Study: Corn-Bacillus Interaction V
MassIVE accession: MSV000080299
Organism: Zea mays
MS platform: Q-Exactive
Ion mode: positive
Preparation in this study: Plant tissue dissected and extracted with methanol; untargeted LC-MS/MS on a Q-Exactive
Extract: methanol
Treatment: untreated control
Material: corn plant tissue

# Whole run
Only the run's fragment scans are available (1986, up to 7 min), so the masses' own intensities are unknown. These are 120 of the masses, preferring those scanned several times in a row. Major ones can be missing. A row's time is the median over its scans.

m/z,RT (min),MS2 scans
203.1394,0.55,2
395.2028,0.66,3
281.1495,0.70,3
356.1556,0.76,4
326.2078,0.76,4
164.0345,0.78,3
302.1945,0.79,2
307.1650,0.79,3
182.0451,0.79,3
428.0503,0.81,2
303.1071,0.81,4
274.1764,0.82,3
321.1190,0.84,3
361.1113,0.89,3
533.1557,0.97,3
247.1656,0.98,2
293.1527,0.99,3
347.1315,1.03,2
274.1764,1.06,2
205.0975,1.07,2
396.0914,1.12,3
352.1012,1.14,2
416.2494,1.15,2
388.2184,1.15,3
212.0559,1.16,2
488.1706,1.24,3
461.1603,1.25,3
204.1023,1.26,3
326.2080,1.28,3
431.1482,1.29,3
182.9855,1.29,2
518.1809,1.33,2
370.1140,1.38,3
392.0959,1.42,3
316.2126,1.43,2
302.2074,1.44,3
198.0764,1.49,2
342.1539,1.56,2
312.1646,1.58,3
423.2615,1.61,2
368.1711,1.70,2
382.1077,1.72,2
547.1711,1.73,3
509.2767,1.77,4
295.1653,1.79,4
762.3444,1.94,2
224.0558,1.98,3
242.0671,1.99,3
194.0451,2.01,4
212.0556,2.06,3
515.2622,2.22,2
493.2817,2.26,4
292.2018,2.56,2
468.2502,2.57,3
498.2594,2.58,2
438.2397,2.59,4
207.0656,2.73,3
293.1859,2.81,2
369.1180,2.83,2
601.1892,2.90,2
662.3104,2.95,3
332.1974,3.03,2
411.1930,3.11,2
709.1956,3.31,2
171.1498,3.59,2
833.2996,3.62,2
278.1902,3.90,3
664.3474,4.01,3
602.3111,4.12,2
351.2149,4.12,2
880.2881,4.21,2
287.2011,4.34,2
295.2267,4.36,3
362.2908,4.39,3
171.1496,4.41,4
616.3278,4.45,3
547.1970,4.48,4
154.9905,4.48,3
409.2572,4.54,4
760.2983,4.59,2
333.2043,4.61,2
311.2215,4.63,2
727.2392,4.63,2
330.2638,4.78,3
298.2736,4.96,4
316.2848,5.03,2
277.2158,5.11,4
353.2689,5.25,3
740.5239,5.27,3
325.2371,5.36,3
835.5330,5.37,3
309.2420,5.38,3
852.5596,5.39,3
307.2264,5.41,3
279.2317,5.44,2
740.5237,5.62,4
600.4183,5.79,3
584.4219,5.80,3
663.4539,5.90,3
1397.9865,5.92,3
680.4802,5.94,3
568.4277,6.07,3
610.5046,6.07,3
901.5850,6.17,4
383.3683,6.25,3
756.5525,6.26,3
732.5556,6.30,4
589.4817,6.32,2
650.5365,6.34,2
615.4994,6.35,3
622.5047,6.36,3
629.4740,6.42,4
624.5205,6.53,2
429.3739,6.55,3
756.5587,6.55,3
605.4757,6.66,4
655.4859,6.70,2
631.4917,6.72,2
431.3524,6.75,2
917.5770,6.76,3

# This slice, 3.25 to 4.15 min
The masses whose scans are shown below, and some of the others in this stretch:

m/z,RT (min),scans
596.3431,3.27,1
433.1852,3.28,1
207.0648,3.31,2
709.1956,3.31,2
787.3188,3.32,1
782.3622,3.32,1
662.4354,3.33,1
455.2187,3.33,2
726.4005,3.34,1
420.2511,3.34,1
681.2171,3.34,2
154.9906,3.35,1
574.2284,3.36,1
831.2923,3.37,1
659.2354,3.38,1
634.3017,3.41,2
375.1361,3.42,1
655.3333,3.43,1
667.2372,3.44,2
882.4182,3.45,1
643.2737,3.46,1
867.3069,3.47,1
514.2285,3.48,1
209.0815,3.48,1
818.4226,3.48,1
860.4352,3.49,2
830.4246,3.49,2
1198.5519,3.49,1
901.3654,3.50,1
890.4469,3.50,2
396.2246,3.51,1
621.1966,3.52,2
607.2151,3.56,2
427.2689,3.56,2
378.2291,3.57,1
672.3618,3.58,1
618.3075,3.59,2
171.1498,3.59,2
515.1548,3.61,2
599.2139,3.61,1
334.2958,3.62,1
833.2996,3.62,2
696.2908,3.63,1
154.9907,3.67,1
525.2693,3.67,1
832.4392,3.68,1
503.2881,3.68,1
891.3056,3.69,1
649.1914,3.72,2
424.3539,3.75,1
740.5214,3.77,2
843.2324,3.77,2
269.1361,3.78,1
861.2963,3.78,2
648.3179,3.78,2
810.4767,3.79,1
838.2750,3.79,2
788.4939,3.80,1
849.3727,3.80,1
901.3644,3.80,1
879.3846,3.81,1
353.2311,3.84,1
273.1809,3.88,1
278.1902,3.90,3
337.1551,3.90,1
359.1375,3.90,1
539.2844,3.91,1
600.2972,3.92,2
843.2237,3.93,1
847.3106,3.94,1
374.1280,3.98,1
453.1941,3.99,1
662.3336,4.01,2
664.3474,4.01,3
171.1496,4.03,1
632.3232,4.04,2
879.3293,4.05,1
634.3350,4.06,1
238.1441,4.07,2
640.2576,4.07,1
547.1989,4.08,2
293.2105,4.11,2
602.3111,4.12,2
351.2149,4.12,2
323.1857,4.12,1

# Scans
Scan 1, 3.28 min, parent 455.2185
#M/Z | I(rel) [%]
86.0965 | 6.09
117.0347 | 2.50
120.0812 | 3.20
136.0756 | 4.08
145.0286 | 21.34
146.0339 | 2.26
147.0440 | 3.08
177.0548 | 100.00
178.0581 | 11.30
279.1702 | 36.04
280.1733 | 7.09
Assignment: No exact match. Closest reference: Diferuloyl putrescine, COc1cc(C=CC(=O)NCCCCNC(=O)C=Cc2ccc(O)c(OC)c2)ccc1O ([M+H]+ 441.2020), shifted by +14.0157 (+CH2). Ion C25H31N2O6+, neutral C25H30N2O6. Likely change: one more CH2 (methylated form or homolog). The scaffold is a hypothesis.
Annotated peaks:
  m/z 279.1702 C15H23N2O3+
  m/z 177.0548 C10H9O3+
  m/z 145.0286 C9H5O2+

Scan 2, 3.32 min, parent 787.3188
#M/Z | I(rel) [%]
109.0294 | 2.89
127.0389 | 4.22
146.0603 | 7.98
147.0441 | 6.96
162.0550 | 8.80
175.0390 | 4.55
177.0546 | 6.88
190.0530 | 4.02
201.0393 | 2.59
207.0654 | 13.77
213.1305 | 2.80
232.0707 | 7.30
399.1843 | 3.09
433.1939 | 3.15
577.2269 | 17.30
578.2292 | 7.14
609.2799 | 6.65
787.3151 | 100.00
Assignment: Formula: undetermined. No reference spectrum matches.

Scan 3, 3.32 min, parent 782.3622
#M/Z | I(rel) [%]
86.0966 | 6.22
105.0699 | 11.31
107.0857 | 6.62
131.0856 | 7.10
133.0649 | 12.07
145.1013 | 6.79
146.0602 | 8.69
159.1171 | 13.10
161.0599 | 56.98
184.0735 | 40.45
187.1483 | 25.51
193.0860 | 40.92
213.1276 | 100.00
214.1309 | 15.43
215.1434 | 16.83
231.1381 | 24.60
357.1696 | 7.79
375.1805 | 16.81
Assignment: Small ions: 159.1171 C12H15+, 145.1013 C11H13+, 131.0856 C10H11+, 107.0857 C8H11+, 105.0699 C8H9+, 86.0966 C5H12N+. Formula: undetermined. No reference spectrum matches.

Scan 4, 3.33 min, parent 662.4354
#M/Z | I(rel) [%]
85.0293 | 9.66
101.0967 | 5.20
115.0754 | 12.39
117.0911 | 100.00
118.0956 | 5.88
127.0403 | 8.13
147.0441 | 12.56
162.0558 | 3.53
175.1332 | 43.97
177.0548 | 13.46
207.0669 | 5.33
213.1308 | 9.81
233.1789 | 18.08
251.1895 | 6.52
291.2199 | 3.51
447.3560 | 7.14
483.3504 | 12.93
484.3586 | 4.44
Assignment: Small ions: 101.0967 C6H13O+, 85.0293 C4H5O2+. Formula: undetermined. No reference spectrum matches.

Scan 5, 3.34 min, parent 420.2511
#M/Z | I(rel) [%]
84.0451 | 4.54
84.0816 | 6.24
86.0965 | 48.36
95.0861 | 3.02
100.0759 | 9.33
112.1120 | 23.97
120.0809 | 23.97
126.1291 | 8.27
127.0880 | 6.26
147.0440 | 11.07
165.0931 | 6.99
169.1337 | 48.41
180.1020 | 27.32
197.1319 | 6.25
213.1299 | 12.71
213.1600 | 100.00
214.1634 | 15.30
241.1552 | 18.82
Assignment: C22H34N3O5+; most likely C22H33N3O5 as [M+H]+. No structure assigned. (p = 0.93).
Annotated peaks:
  m/z 241.1552 C12H21N2O3+
  m/z 213.1600 C11H21N2O2+
  m/z 197.1319 C15H17+
  m/z 180.1020 C10H14NO2+
  m/z 169.1337 C9H17N2O+
  m/z 147.0440 C9H7O2+
  m/z 120.0809 C8H10N+
  m/z 112.1120 C7H14N+
  m/z 100.0759 C5H10NO+
  m/z 86.0965 C5H12N+
  m/z 84.0816 C5H10N+
  m/z 84.0451 C4H6NO+

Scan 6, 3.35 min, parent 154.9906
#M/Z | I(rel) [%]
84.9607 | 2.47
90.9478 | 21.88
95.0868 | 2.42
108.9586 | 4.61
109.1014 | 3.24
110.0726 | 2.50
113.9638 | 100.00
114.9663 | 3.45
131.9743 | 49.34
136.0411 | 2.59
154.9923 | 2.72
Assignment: Likely inorganic or metal-containing ion. (p = 0.80)

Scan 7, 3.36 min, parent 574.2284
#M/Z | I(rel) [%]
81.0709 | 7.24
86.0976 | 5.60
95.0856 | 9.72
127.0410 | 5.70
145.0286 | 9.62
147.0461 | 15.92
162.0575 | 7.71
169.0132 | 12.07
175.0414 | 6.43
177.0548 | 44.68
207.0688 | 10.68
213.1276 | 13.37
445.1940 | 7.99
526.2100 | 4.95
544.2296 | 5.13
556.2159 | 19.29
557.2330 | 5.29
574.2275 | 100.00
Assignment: C28H33N5NaO7+; most likely C28H33N5O7 as [M+Na]+. No structure assigned. This scan alone may not settle the call. (p = 0.77).
Annotated peaks:
  m/z 574.2275 C28H33N5NaO7+ (precursor)
  m/z 556.2159 C28H31N5NaO6+
  m/z 213.1276 C15H17O+
  m/z 207.0688 C14H9NO+•
  m/z 177.0548 C10H9O3+
  m/z 169.0132 C7H5O5+
  m/z 145.0286 C9H5O2+
  m/z 127.0410 C9H5N+•
  m/z 95.0856 C7H11+
  m/z 81.0709 C6H9+
Ranked candidates for C28H33N5O7 [M+Na]+:
  COC(=O)CNC(=O)C(Cc1ccccc1)NC(=O)C(Cc1c[nH]c2ccccc12)NC(=O)C(CO)NC(C)=O (in silico) (11%)
  other (89%)

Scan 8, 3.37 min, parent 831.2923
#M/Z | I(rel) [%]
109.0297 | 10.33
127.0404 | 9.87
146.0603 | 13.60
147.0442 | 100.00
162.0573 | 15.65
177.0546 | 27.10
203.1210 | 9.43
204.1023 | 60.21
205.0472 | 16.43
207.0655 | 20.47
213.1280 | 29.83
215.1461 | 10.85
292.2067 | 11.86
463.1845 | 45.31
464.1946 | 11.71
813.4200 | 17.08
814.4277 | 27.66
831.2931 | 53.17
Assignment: Ion formula probably C41H48N2NaO15+. This ion alone may not settle the call. (p = 0.62).
Annotated peaks:
  m/z 831.2931 C41H48N2NaO15+ (precursor)
  m/z 292.2067 C21H26N+
  m/z 213.1280 C15H17O+
  m/z 207.0655 C11H11O4+
  m/z 205.0472 C9H10NaO4+
  m/z 204.1023 C12H14NO2+
  m/z 177.0546 C10H9O3+
  m/z 147.0442 C9H7O2+
  m/z 146.0603 C9H8NO+

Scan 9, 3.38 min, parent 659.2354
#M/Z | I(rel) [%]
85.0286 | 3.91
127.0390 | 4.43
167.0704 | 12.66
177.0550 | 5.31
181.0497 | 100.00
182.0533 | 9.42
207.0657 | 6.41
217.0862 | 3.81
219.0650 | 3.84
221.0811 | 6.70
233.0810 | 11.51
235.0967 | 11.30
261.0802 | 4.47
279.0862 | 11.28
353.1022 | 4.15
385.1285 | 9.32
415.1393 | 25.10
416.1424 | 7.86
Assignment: C33H39O14+; most likely C33H38O14 as [M+H]+. No structure assigned. (p = 0.97). Class: Furanoid lignans.
Annotated peaks:
  m/z 415.1393 C22H23O8+
  m/z 385.1285 C21H21O7+
  m/z 353.1022 C20H17O6+
  m/z 279.0862 C14H15O6+
  m/z 235.0967 C13H15O4+
  m/z 233.0810 C13H13O4+
  m/z 221.0811 C12H13O4+
  m/z 207.0657 C11H11O4+
  m/z 181.0497 C9H9O4+
  m/z 177.0550 C10H9O3+
  m/z 167.0704 C9H11O3+
  m/z 127.0390 C6H7O3+

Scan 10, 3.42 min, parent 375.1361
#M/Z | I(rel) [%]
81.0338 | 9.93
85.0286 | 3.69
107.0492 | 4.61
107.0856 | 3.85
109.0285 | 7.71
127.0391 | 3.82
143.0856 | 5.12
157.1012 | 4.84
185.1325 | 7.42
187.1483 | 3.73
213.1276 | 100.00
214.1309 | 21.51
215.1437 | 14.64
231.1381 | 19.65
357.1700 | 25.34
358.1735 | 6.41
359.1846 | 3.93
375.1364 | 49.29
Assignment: C17H24N2NaO4S+; most likely C17H24N2O4S as [M+Na]+. No structure assigned. This ion alone may not settle the call. (p = 0.75).
Annotated peaks:
  m/z 375.1364 C17H24N2NaO4S+ (precursor)
  m/z 231.1381 C15H19O2+
  m/z 215.1437 C15H19O+
  m/z 185.1325 C14H17+
  m/z 157.1012 C12H13+
  m/z 143.0856 C11H11+
  m/z 109.0285 C6H5O2+
  m/z 107.0492 C7H7O+
  m/z 81.0338 C5H5O+

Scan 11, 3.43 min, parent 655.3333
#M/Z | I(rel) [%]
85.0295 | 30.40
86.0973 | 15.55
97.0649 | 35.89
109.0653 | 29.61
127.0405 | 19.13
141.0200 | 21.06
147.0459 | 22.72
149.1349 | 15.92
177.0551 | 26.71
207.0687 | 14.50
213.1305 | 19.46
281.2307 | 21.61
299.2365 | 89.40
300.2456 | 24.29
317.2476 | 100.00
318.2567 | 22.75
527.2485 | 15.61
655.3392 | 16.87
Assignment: Small ions: 109.0653 C7H9O+, 86.0973 C5H12N+. Commonly read as 86.0973 (leucine or isoleucine immonium), though other structures fit. Formula: undetermined. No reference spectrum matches.

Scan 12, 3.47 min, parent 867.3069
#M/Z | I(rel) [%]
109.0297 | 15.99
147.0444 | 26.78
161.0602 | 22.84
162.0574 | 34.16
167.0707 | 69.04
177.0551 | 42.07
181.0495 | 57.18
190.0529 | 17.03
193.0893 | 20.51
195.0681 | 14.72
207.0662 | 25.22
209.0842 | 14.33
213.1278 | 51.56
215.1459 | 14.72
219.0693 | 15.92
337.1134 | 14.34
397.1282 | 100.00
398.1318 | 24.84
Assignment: Formula: undetermined. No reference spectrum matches.

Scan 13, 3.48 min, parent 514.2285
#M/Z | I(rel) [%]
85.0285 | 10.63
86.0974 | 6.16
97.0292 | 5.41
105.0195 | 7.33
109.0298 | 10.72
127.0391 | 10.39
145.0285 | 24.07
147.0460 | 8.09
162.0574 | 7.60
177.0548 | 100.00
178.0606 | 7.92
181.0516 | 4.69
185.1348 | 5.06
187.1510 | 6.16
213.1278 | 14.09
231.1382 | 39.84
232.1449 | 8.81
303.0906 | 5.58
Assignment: C24H36NO11+; most likely C24H32O11 as [M+NH4]+. No structure assigned. (p = 0.78).
Annotated peaks:
  m/z 231.1382 C15H19O2+
  m/z 213.1278 C15H17O+
  m/z 177.0548 C10H9O3+
  m/z 145.0285 C9H5O2+
  m/z 127.0391 C6H7O3+
  m/z 97.0292 C5H5O2+
  m/z 85.0285 C4H5O2+

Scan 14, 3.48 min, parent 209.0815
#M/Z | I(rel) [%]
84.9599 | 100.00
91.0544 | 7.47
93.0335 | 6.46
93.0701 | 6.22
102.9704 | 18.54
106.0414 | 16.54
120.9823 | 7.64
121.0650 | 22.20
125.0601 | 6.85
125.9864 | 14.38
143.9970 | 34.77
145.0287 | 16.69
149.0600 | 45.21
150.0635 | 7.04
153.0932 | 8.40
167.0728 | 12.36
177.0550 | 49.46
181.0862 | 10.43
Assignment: Composition C11H13O4+; not identified further. Some main peaks are unassigned, so the spectrum may be mixed.

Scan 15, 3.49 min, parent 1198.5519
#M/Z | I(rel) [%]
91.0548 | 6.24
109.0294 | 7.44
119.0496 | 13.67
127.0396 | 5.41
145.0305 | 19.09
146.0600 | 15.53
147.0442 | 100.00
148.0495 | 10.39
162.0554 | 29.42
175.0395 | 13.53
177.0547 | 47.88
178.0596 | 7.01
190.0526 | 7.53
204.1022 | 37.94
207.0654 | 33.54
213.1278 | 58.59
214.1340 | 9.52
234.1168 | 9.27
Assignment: Small ions: 127.0396 C6H7O3+, 109.0294 C6H5O2+, 91.0548 C7H7+. Formula: undetermined. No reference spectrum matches.

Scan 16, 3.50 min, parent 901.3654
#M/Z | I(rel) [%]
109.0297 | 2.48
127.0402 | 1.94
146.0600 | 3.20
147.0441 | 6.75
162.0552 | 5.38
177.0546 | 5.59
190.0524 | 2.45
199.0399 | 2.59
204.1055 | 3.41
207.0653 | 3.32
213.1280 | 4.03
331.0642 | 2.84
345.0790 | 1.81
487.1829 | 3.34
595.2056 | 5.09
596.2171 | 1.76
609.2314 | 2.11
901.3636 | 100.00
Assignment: Ion formula probably C48H54N4NaO12+. This ion alone may not settle the call. (p = 0.72).
Annotated peaks:
  m/z 901.3636 C48H54N4NaO12+ (precursor)
  m/z 213.1280 C15H17O+
  m/z 199.0399 C12H7O3+
  m/z 177.0546 C10H9O3+
  m/z 162.0552 C9H8NO2+
  m/z 147.0441 C9H7O2+
  m/z 146.0600 C9H8NO+
  m/z 127.0402 C7H6NNa+•

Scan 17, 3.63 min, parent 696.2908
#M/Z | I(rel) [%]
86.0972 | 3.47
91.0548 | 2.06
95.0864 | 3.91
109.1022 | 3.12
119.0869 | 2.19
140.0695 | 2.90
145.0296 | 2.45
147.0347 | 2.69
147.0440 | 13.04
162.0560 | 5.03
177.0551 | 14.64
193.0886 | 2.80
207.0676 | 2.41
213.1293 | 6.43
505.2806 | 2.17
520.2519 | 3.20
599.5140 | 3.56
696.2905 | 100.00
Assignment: [M+Na]+ of C37H43N3O9; best candidate, uncertain: N(1),N(5),N(10)-triferuloyl spermidine, COc1cc(C=CC(=O)NCCCCN(CCCNC(=O)C=Cc2ccc(O)c(OC)c2)C(=O)C=Cc2ccc(O)c(OC)c2)ccc1O. This scan alone may not settle the call. (p = 0.50).
Annotated peaks:
  m/z 696.2905 C37H43N3NaO9+ (precursor)
  m/z 207.0676 C14H9NO+•
  m/z 193.0886 C14H11N+•
  m/z 177.0551 C10H9O3+
  m/z 162.0560 C9H8NO2+
  m/z 147.0440 C9H7O2+
  m/z 109.1022 C8H13+
  m/z 95.0864 C7H11+
  m/z 91.0548 C7H7+
  m/z 86.0972 C5H12N+
Ranked candidates for C37H43N3O9 [M+Na]+:
  N(1),N(5),N(10)-triferuloyl spermidine, COc1cc(C=CC(=O)NCCCCN(CCCNC(=O)C=Cc2ccc(O)c(OC)c2)C(=O)C=Cc2ccc(O)c(OC)c2)ccc1O (50%)
  other (50%)

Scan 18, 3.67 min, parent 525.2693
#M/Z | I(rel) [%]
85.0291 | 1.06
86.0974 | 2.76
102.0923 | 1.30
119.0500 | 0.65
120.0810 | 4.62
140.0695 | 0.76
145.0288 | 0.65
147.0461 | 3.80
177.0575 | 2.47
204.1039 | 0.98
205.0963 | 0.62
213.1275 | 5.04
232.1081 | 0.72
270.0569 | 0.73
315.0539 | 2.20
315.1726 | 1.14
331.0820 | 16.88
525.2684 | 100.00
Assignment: Small ions: 120.0810 C8H10N+, 102.0923 C5H12NO+, 86.0974 C5H12N+, 85.0291 C4H5O2+. Commonly read as 120.0810 (phenylalanine immonium), 86.0974 (leucine or isoleucine immonium), though other structures fit. Formula: undetermined. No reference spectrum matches.

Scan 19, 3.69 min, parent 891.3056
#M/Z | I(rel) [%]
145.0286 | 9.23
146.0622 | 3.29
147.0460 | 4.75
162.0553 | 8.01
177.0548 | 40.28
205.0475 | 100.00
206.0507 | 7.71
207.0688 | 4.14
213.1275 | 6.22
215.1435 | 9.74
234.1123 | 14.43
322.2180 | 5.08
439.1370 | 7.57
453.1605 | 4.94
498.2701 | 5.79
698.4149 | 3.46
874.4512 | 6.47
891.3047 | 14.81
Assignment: C44H52NaO18+; most likely C44H52O18 as [M+Na]+. No structure assigned. This scan alone may not settle the call. (p = 0.75).
Annotated peaks:
  m/z 891.3047 C44H52NaO18+ (precursor)
  m/z 215.1435 C15H19O+
  m/z 213.1275 C15H17O+
  m/z 205.0475 C9H10NaO4+
  m/z 177.0548 C10H9O3+
  m/z 145.0286 C9H5O2+
Ranked candidates for C44H52O18 [M+Na]+:
  COc1cc(C(=O)C(CO)Oc2c(OC)cc(C3OCC4C(c5cc(OC)c(OC(CO)C(O)c6cc(OC)c(O)c(OC)c6)c(OC)c5)OCC34)cc2OC)cc(OC)c1O (in silico) (10%)
  COc1cc(C(=O)C(CO)Oc2c(OC)cc(C(O)C(CO)Oc3c(OC)cc(C4OCC5C(c6cc(OC)c(O)c(OC)c6)OCC45)cc3OC)cc2OC)cc(OC)c1O (in silico) (3%)
  other (87%)

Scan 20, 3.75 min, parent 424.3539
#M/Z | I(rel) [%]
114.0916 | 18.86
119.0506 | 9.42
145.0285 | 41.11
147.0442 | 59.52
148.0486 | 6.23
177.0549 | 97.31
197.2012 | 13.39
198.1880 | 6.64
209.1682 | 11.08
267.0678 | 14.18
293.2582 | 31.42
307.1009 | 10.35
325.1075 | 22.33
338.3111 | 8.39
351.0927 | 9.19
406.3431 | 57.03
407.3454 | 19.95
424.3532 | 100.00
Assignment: Ion formula probably C24H46N3O3+. (p = 0.80).
Annotated peaks:
  m/z 424.3532 C24H46N3O3+ (precursor)
  m/z 406.3431 C24H44N3O2+
  m/z 293.2582 C18H33N2O+
  m/z 197.2012 C12H25N2+
  m/z 177.0549 C10H9O3+
  m/z 147.0442 C9H7O2+
  m/z 145.0285 C9H5O2+
  m/z 114.0916 C6H12NO+

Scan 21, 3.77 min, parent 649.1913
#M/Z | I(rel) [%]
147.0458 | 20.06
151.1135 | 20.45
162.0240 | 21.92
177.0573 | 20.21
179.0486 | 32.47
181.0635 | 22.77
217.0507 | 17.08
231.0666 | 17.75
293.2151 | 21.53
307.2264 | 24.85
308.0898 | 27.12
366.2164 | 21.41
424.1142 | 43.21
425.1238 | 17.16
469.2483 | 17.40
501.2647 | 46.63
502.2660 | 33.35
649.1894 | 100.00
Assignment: Formula: undetermined. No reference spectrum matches.

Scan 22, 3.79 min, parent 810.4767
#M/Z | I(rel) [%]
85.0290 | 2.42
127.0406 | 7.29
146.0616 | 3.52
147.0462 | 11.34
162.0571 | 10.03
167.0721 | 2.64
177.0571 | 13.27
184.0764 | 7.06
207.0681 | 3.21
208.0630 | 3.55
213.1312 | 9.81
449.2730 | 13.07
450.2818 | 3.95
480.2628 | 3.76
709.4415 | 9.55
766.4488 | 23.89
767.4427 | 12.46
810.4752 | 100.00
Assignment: Small ions: 85.0290 C4H5O2+. Formula: undetermined. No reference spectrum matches.

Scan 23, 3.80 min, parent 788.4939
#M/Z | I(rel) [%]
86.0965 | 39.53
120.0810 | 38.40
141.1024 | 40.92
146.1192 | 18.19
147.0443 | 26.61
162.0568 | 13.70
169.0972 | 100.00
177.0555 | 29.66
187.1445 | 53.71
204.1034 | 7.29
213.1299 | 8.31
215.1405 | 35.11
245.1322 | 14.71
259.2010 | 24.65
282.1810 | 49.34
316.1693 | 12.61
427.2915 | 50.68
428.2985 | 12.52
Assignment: Small ions: 141.1024 C7H13N2O+, 120.0810 C8H10N+, 86.0965 C5H12N+. Commonly read as 120.0810 (phenylalanine immonium), 86.0965 (leucine or isoleucine immonium), though other structures fit. Formula: undetermined. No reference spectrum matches.

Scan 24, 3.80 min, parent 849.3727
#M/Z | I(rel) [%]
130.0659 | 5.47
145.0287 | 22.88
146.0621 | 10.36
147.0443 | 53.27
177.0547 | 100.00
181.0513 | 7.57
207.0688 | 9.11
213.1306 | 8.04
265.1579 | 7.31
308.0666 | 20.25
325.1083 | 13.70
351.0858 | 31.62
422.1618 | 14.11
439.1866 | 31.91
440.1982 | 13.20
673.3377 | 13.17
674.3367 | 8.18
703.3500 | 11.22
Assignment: Ion formula probably C47H53N4O11+. This scan alone may not settle the call. (p = 0.75).
Annotated peaks:
  m/z 440.1982 C27H26N3O3+
  m/z 439.1866 C24H27N2O6+
  m/z 422.1618 C24H24NO6+
  m/z 351.0858 C20H15O6+
  m/z 308.0666 C16H10N3O4+
  m/z 177.0547 C10H9O3+
  m/z 147.0443 C9H7O2+
  m/z 145.0287 C9H5O2+
  m/z 130.0659 C9H8N+

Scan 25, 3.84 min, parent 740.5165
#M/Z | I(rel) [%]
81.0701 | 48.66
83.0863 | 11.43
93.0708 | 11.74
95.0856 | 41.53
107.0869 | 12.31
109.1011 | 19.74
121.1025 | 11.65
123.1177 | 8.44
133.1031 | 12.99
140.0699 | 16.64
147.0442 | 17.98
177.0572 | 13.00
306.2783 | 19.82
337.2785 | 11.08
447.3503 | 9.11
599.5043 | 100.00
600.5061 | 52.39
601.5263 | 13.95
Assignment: Small ions: 123.1177 C9H15+, 109.1011 C8H13+, 95.0856 C7H11+, 93.0708 C7H9+, 83.0863 C6H11+, 81.0701 C6H9+. Formula: undetermined. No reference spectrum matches.

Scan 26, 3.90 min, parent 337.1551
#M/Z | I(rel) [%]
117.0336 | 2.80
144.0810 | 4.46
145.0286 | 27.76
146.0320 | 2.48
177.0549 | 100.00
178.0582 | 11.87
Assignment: Likely COc1cc(C=CC(=O)NCCc2c[nH]c3ccccc23)ccc1O (C20H20N2O3, [M+H]+). (p = 0.76).
Annotated peaks:
  m/z 177.0549 C10H9O3+ feruloyl acylium
  m/z 145.0286 C9H5O2+
  m/z 144.0810 C10H10N+ from *CCc1c[nH]c2ccccc12
Ranked candidates for C20H20N2O3 [M+H]+:
  COc1cc(C=CC(=O)NCCc2c[nH]c3ccccc23)ccc1O (76%)
  other (24%)

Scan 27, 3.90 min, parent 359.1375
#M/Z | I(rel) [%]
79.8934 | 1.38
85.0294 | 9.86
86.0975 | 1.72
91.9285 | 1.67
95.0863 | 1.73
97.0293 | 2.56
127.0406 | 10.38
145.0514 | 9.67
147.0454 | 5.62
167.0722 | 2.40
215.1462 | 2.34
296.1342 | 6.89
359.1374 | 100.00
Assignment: Elutes with scan 26, and together they fit one molecule, C20H20N2O3, as [M+H]+ there and [M+Na]+ here. Going by this scan only: Small ions: 97.0293 C5H5O2+, 95.0863 C7H11+, 85.0294 C4H5O2+. Formula: undetermined. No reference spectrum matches.

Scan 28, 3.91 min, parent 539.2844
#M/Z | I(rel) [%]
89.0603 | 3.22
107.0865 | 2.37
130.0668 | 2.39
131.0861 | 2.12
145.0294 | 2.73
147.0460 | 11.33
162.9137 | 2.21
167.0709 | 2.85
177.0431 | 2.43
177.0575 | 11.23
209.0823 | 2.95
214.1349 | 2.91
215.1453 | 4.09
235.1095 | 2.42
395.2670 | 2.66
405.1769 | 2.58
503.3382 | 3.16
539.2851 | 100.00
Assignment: Small ions: 131.0861 C10H11+, 107.0865 C8H11+, 89.0603 C4H9O2+. Commonly read as 89.0603 (polyethylene glycol unit), though other structures fit. Formula: undetermined. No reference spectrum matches.

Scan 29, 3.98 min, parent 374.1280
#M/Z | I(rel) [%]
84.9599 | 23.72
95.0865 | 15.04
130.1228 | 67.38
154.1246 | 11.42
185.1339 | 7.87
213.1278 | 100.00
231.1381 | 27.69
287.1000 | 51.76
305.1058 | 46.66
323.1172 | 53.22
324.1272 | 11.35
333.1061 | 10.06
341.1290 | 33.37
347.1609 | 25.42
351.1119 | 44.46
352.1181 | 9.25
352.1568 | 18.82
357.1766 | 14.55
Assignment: Small ions: 130.1228 C7H16NO+, 95.0865 C7H11+. Formula: undetermined. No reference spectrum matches.

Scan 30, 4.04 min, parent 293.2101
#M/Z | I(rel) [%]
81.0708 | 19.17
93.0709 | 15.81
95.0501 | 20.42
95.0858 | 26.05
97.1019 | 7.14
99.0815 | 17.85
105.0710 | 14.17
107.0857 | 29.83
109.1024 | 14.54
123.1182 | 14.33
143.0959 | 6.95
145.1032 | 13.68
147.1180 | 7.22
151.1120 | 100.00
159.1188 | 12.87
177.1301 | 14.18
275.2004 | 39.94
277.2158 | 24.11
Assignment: Neutral losses: H2O to 275.2004. Ranked ion formulas (unconfirmed): C18H29O3+, score 0.83. If C18H29O3+: peaks explained: 275.2004 C18H27O2+, 151.1120 C10H15O+, 147.1180 C11H15+, 107.0857 C8H11+, 99.0815 C6H11O+, 97.1019 C7H13+, 95.0858 C7H11+, 95.0501 C6H7O+, 93.0709 C7H9+, 81.0708 C6H9+. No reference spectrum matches.

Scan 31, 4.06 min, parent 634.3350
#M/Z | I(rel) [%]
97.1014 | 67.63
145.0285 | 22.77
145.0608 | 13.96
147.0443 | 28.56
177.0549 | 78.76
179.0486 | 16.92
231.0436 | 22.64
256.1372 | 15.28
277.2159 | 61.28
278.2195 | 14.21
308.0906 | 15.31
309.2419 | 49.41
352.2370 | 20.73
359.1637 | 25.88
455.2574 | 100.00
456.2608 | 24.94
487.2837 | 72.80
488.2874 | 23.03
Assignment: C29H52N3O10S+; most likely C29H51N3O10S as [M+H]+. No structure assigned. (p = 0.73).
Annotated peaks:
  m/z 487.2837 C24H43N2O6S+
  m/z 455.2574 C23H39N2O5S+
  m/z 359.1637 C16H27N2O5S+
  m/z 352.2370 C19H32N2O4+•
  m/z 309.2419 C19H33O3+
  m/z 277.2159 C18H29O2+
  m/z 256.1372 C13H22NO2S+
  m/z 177.0549 C10H9O3+
  m/z 147.0443 C9H7O2+
  m/z 145.0608 C5H9N2O3+
  m/z 145.0285 C9H5O2+
  m/z 97.1014 C7H13+

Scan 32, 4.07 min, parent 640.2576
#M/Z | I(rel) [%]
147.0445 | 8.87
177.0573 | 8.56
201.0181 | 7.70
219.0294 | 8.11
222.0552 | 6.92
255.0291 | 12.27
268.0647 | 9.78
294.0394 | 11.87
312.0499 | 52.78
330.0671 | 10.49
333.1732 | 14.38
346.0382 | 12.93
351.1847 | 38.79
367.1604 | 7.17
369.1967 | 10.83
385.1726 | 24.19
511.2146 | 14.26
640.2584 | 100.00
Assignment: Neutral losses: C5H7NO3 to 511.2146. Ranked ion formulas (unconfirmed): C34H44NO7P2+, score 0.48; C25H42N3O16+, score 0.17. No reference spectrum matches.

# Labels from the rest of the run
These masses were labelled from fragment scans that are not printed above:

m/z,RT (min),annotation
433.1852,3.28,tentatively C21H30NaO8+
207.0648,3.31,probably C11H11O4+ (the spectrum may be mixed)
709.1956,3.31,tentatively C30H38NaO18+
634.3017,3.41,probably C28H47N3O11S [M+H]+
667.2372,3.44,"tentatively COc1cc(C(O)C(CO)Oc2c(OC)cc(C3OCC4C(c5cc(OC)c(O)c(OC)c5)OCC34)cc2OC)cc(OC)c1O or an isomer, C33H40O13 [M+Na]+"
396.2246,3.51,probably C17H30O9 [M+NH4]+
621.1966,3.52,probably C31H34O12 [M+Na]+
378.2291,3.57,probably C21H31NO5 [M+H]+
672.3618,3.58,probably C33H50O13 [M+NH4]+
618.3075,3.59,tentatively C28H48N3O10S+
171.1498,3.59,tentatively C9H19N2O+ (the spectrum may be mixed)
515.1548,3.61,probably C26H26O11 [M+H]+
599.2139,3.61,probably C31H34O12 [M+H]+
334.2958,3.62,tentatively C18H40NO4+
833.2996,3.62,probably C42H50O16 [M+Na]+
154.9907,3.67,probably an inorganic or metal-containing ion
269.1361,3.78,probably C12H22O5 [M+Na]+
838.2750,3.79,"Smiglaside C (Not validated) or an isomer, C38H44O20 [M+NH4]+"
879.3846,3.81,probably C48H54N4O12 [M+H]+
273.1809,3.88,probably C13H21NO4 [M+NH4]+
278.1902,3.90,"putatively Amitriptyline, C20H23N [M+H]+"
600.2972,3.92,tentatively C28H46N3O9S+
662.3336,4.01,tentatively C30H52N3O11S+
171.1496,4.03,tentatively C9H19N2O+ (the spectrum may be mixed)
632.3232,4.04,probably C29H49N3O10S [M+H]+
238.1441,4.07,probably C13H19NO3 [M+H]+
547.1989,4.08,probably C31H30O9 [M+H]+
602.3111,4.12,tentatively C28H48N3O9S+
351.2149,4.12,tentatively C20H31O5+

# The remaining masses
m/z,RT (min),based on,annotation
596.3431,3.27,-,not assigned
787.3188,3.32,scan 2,not assigned
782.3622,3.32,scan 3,not assigned
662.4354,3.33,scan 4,not assigned
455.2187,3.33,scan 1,probably C25H30N2O6 [M+H]+
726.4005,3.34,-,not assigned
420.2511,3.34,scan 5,probably C22H33N3O5 [M+H]+
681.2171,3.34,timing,probably [M+Na]+ of the molecule that gives 659.2354 (C33H38O14)
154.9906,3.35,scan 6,probably an inorganic or metal-containing ion
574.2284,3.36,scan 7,probably C28H33N5O7 [M+Na]+
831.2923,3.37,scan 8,tentatively C41H48N2NaO15+
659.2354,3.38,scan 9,probably C33H38O14 [M+H]+
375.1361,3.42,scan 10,probably C17H24N2O4S [M+Na]+
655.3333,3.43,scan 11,not assigned
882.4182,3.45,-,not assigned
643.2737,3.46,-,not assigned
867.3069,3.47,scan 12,not assigned
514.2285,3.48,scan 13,probably C24H32O11 [M+NH4]+
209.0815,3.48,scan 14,probably C11H13O4+ (the spectrum may be mixed)
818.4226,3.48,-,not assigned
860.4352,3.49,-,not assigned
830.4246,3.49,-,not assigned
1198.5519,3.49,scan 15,not assigned
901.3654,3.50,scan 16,tentatively C48H54N4NaO12+
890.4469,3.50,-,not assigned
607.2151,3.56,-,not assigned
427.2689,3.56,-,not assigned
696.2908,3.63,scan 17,"tentatively N(1),N(5),N(10)-triferuloyl spermidine, C37H43N3O9 [M+Na]+"
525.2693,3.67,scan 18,not assigned
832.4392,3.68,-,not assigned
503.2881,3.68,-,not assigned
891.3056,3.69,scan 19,probably C44H52O18 [M+Na]+
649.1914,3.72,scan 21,not assigned
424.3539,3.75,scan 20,tentatively C24H46N3O3+
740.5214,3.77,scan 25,not assigned
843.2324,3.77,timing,probably [M+Na]+ of the molecule that gives 838.2750 (Smiglaside C (Not validated) or an isomer)
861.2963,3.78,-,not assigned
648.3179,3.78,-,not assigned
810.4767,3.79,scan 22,not assigned
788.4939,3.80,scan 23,not assigned
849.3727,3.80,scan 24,tentatively C47H53N4O11+
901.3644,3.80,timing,probably [M+Na]+ of the molecule that gives 879.3846 (C48H54N4O12)
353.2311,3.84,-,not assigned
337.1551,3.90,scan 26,"likely COc1cc(C=CC(=O)NCCc2c[nH]c3ccccc23)ccc1O, C20H20N2O3 [M+H]+"
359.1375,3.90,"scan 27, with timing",probably [M+Na]+ of the molecule that gives 337.1551 (likely COc1cc(C=CC(=O)NCCc2c[nH]c3ccccc23)ccc1O)
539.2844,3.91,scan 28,not assigned
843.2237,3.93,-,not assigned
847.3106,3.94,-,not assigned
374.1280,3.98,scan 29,not assigned
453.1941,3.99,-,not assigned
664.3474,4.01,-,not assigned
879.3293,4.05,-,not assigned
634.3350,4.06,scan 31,probably C29H51N3O10S [M+H]+
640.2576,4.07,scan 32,not assigned
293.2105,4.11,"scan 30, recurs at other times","not assigned (perhaps background, or a peak's tail)"
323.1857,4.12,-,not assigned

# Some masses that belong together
- At 3.38 min, 2 masses probably come from one molecule, C33H38O14: 659.2354 [M+H]+ and 681.2171 [M+Na]+.
- At 3.79 min, 2 masses probably come from one molecule, Smiglaside C (Not validated) or an isomer (C38H44O20): 838.2750 [M+NH4]+ and 843.2324 [M+Na]+.
- At 3.81 min, 2 masses probably come from one molecule, C48H54N4O12: 879.3846 [M+H]+ and 901.3644 [M+Na]+.
- At 3.90 min, 2 masses probably come from one molecule, likely COc1cc(C=CC(=O)NCCc2c[nH]c3ccccc23)ccc1O (C20H20N2O3): 337.1551 [M+H]+ and 359.1375 [M+Na]+.